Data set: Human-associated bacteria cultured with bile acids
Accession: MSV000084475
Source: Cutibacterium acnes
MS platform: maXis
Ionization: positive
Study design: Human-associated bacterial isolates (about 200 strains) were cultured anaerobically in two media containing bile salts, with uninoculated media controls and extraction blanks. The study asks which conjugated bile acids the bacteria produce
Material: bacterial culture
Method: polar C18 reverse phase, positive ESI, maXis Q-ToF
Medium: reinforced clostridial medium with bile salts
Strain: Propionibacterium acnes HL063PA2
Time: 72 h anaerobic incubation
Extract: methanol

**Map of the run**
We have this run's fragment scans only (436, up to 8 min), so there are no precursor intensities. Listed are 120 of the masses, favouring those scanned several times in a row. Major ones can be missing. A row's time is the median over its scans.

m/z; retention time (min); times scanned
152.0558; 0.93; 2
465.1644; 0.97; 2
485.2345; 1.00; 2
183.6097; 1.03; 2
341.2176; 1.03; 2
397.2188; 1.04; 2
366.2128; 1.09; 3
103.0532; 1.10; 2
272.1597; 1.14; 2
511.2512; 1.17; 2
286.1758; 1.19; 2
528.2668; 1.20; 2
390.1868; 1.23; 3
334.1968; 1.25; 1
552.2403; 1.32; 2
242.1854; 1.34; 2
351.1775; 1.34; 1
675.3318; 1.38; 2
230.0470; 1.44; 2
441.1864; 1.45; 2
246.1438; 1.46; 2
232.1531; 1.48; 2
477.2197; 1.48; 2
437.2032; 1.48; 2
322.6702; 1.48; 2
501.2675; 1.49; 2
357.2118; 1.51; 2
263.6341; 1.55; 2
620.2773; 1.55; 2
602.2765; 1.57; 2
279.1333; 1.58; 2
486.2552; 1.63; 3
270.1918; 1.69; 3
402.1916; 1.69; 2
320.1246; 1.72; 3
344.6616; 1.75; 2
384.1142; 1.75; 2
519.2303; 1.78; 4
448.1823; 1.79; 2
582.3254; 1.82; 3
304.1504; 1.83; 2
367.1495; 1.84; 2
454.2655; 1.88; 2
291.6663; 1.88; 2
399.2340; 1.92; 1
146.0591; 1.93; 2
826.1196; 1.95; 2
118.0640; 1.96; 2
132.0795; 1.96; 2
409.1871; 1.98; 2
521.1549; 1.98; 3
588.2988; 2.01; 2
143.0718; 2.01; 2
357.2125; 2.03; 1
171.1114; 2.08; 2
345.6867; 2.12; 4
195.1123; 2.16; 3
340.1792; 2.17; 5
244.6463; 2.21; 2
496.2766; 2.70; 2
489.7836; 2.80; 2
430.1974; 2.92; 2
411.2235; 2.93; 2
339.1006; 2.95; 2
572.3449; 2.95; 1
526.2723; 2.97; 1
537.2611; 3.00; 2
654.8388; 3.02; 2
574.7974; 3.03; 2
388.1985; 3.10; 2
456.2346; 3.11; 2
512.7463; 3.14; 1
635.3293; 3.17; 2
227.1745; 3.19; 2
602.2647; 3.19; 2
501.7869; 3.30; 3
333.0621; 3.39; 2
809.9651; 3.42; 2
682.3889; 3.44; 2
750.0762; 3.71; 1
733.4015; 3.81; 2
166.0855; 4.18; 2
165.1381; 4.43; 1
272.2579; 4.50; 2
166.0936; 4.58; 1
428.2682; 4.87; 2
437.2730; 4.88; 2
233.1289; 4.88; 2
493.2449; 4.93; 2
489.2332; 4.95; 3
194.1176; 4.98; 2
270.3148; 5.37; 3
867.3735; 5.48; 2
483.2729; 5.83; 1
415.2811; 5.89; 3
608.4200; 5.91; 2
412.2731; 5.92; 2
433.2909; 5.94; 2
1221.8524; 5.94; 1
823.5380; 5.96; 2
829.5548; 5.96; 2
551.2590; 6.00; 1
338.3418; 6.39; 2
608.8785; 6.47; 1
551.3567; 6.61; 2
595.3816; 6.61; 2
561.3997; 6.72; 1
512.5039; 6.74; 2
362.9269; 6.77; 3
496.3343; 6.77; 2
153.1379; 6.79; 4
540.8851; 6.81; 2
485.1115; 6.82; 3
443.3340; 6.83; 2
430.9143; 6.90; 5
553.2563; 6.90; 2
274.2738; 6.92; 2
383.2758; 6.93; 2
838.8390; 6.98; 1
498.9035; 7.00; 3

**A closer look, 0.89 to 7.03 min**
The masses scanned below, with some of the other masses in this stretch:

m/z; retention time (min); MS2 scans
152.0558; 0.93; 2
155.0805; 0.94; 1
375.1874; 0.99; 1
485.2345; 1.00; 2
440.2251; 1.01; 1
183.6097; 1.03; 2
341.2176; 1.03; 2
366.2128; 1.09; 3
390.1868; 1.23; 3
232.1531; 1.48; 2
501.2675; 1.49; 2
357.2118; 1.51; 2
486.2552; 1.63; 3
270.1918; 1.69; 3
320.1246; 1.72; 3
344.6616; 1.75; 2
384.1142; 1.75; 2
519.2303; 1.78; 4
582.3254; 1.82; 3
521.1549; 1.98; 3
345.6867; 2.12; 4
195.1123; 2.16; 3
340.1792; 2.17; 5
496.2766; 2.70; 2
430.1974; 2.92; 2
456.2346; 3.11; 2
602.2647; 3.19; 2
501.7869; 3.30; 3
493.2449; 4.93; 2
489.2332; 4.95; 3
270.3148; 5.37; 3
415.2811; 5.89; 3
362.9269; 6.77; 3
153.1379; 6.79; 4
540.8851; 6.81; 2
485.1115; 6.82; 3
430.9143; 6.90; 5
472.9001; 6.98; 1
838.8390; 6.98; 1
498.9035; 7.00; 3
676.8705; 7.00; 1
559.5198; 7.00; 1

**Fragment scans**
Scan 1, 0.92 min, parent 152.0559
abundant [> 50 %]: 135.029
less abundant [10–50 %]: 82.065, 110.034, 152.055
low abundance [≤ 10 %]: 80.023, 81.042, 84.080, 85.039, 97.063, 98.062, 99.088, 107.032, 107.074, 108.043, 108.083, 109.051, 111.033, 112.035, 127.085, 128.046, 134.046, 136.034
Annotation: Losses from the precursor: NH3 to 135.029. Ion formula C5H6N5O+; adduct and structure open. Estimated probability 0.93. Likely class: Imidazopyrimidines. This scan alone may not settle the call.

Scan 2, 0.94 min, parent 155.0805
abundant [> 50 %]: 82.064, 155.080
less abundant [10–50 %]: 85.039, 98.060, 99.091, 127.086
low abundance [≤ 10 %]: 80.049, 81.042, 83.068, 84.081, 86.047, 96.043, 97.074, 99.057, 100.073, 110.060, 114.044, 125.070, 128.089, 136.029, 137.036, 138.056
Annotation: Losses from the precursor: CO to 127.086. Ion formula C7H11N2O2+; adduct and structure open. This scan alone may not settle the call. Estimated probability 0.93.
Candidates for C7H10N2O2 [M+H]+, with the chance of each: Cyclo-prolylglycine, O=C1NCC(=O)N2CCCC12: 0.19; 3-propan-2-ylidenepiperazine-2,5-dione, CC(C)=C1NC(=O)CNC1=O: 0.06; 3-prop-2-enylpiperazine-2,5-dione, C=CCC1NC(=O)CNC1=O: 0.04; other: 0.71

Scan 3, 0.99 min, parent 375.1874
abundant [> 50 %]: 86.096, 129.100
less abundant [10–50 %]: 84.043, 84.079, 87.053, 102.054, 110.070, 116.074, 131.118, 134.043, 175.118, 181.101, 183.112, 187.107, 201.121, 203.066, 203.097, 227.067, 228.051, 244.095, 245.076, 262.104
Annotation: Assigned product ions: 245.076 C9H13N2O6+, 86.096 C5H12N+. Likely formula C15H26N4O7 ([M+H]+, ion C15H27N4O7+). Estimated probability 0.72.
Candidates for C15H26N4O7 [M+H]+, with the chance of each: Leu-Gln-Asp, CC(C)CC(N)C(=O)NC(CCC(N)=O)C(=O)NC(CC(=O)O)C(=O)O: 0.06; Ile-Gln-Asp, CCC(C)C(N)C(=O)NC(CCC(N)=O)C(=O)NC(CC(=O)O)C(=O)O: 0.04; Leu-Asn-Glu, CC(C)CC(N)C(=O)NC(CC(N)=O)C(=O)NC(CCC(=O)O)C(=O)O: 0.04; Leu-Asp-Gln, CC(C)CC(N)C(=O)NC(CC(=O)O)C(=O)NC(CCC(N)=O)C(=O)O: 0.04; other: 0.82

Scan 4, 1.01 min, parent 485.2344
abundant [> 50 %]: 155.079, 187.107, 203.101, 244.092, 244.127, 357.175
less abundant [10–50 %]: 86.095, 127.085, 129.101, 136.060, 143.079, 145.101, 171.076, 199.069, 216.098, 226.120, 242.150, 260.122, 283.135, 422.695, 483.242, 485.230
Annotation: Best ion formula, uncertain: C20H33N6O8+. This scan alone may not settle the call. Estimated probability 0.63.

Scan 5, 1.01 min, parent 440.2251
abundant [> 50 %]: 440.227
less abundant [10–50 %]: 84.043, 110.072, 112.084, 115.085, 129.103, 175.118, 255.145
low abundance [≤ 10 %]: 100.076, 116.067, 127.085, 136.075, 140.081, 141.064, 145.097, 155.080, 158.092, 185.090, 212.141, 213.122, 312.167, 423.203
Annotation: Fragments: 255.145 C11H19N4O3+, 175.118 C6H15N4O2+, 158.092 C6H12N3O2+, 145.097 C6H13N2O2+, 129.103 C6H13N2O+, 110.072 C5H8N3+. Likely formula C18H29N7O6 ([M+H]+, ion C18H30N7O6+). Estimated probability 0.87. Likely class: Polypeptides.
Candidates for C18H29N7O6 [M+H]+, with the chance of each: N=C(N)NCCCC(NC(=O)C1CCCN1C(=O)CNC(=O)C1CCC(=O)N1)C(=O)O (in silico): 0.16; other: 0.84

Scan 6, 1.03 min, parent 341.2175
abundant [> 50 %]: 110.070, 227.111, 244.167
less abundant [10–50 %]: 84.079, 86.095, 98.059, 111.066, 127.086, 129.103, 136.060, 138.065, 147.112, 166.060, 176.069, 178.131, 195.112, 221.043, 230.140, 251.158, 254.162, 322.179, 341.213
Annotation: Likely formula C16H28N4O4 ([M+H]+, ion C16H29N4O4+). This scan alone may not settle the call. Estimated probability 0.89.
Candidates for C16H28N4O4 [M+H]+, with the chance of each: prolylprolyllysine, NCCCCC(NC(=O)C1CCCN1C(=O)C1CCCN1)C(=O)O: 0.18; other: 0.82

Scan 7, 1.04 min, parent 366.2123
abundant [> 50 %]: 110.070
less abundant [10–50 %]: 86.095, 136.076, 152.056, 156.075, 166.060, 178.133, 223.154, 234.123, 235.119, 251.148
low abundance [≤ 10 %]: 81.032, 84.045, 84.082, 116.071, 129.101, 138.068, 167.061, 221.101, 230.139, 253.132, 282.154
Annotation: Assigned product ions: 235.119 C11H15N4O2+, 234.123 C12H16N3O2+, 223.154 C11H19N4O+, 166.060 C7H8N3O2+, 152.056 C5H6N5O+, 136.076 C8H10NO+. Ion formula C17H28N5O4+; adduct and structure open.

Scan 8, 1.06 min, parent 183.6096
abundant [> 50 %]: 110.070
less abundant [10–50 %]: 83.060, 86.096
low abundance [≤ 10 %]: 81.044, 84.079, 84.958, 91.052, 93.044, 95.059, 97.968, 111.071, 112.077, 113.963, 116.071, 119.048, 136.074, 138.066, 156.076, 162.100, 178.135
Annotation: Formula: undetermined. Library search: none.

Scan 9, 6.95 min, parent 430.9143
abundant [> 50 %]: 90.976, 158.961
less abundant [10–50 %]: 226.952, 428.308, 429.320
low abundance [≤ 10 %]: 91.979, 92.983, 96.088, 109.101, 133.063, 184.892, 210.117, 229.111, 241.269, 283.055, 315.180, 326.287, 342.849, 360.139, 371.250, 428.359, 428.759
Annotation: Reads as salt cluster ion. Estimated probability 0.84.

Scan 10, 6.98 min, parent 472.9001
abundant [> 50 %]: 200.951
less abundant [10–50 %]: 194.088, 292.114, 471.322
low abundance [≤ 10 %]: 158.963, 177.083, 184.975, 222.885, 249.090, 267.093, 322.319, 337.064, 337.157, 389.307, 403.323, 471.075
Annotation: Reads as inorganic or metal-containing ion. This scan alone may not settle the call. Estimated probability 0.53.

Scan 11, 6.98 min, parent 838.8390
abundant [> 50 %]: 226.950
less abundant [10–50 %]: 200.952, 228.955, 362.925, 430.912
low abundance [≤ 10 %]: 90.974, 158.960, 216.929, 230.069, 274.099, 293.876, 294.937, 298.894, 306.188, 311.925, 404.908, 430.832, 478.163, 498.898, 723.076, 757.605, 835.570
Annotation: Reads as salt cluster ion. This scan alone may not settle the call. Estimated probability 0.70.

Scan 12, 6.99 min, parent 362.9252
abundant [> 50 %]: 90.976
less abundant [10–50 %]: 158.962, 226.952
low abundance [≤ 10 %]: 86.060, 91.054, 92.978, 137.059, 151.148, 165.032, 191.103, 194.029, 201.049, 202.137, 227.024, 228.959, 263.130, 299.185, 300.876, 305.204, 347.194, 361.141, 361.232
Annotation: Reads as salt cluster ion. Estimated probability 0.80.

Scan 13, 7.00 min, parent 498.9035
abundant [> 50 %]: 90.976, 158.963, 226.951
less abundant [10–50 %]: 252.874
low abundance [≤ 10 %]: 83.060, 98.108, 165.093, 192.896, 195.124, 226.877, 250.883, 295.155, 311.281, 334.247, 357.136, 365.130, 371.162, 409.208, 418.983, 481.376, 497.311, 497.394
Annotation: Reads as salt cluster ion. Estimated probability 0.96.

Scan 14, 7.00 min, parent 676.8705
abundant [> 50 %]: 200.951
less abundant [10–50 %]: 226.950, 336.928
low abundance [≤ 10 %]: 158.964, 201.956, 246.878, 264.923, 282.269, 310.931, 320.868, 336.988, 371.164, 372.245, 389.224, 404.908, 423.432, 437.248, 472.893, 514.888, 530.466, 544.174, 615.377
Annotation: Reads as inorganic or metal-containing ion. Estimated probability 0.65.

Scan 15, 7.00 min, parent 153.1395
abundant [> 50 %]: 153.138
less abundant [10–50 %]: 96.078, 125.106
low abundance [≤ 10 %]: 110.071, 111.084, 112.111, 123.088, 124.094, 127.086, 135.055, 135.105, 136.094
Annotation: Ion formula C9H17N2+; adduct and structure open. This scan alone may not settle the call.

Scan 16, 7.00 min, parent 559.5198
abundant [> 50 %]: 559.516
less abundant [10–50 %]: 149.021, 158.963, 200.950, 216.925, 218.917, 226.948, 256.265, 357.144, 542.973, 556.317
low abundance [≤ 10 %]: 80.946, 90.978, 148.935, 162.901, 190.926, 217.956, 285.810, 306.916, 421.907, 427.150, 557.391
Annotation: Reads as inorganic or metal-containing ion. Estimated probability 0.65.

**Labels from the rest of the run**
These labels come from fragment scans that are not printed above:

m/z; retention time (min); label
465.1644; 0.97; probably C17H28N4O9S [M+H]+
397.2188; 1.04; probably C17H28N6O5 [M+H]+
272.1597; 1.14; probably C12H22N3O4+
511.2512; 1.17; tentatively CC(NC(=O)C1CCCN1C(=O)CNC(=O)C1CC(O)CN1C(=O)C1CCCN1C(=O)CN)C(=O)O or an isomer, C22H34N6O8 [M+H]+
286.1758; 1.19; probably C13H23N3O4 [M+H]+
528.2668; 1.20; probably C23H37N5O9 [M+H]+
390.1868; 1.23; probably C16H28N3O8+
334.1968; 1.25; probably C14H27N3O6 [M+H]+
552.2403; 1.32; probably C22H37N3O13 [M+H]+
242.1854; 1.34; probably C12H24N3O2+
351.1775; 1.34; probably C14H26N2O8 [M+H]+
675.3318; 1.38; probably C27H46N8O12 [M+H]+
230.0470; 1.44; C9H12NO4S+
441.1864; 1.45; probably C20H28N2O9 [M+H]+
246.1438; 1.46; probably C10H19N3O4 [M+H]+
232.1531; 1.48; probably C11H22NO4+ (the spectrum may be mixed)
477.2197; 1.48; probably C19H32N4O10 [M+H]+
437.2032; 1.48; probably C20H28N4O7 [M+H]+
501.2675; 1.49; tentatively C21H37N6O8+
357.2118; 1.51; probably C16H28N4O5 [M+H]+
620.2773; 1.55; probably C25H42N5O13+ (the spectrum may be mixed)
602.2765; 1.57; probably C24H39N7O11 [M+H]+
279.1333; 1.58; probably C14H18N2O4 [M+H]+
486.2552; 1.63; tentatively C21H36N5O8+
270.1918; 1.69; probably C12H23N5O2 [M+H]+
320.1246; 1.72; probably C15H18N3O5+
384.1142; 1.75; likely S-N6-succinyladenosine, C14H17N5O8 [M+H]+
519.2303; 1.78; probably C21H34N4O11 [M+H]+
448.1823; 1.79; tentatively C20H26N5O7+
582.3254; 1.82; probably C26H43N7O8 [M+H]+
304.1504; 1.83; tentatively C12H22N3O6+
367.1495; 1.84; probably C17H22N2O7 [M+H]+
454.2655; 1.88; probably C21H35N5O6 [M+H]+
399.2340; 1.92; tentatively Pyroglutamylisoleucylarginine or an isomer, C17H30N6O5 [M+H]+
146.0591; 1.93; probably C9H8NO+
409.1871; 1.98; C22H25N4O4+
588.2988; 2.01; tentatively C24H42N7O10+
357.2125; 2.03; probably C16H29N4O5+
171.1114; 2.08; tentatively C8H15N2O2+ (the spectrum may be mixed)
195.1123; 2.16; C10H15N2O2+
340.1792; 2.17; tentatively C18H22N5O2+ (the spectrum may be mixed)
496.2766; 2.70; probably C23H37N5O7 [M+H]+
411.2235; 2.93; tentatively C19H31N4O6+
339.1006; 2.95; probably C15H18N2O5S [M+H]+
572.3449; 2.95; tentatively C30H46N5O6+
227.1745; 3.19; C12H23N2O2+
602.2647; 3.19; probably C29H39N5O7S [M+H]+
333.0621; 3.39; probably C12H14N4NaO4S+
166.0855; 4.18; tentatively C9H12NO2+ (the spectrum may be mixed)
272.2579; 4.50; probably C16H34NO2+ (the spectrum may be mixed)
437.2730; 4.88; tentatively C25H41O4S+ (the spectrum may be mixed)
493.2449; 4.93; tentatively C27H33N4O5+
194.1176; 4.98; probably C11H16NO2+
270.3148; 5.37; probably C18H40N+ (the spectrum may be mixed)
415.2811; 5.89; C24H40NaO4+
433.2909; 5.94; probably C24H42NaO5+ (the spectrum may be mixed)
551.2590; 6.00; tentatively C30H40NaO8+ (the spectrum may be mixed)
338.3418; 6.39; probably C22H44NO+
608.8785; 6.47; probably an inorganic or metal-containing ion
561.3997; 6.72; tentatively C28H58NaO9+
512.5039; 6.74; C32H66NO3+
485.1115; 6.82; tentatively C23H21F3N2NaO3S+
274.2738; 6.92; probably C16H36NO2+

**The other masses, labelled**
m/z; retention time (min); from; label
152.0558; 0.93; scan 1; probably C5H6N5O+
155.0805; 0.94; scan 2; probably C7H11N2O2+
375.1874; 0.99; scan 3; probably C15H26N4O7 [M+H]+
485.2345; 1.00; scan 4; tentatively C20H33N6O8+
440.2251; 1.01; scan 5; probably C18H29N7O6 [M+H]+
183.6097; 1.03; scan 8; unassigned
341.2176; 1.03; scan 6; probably C16H28N4O4 [M+H]+
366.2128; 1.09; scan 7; probably C17H28N5O4+
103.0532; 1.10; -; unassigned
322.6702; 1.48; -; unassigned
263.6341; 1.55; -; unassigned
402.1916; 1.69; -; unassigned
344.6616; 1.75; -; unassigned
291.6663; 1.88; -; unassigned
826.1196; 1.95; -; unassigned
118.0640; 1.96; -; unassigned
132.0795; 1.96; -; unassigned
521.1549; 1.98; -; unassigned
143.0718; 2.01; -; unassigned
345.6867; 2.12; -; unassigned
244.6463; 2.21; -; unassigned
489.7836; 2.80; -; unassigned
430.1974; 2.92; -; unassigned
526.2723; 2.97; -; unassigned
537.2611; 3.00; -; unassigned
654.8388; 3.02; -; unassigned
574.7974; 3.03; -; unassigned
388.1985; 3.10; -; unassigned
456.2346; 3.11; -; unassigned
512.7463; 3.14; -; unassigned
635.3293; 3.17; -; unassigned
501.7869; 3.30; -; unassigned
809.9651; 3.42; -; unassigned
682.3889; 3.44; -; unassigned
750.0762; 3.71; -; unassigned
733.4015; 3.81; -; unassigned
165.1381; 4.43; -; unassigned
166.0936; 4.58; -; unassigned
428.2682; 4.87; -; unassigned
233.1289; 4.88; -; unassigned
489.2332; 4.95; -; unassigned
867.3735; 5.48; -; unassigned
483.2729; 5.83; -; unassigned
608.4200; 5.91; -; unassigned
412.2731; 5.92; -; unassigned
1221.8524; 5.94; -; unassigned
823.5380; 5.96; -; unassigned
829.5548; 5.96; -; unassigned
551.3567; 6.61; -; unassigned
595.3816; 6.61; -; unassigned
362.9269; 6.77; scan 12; probably a salt cluster ion
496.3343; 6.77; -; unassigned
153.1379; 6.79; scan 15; probably C9H17N2+
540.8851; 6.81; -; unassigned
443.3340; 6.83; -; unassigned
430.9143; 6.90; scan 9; probably a salt cluster ion
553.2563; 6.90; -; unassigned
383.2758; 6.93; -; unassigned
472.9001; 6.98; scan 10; probably an inorganic or metal-containing ion
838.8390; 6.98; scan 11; probably a salt cluster ion
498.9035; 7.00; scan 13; probably a salt cluster ion
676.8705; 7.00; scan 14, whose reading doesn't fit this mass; unassigned
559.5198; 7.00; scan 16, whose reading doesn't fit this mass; unassigned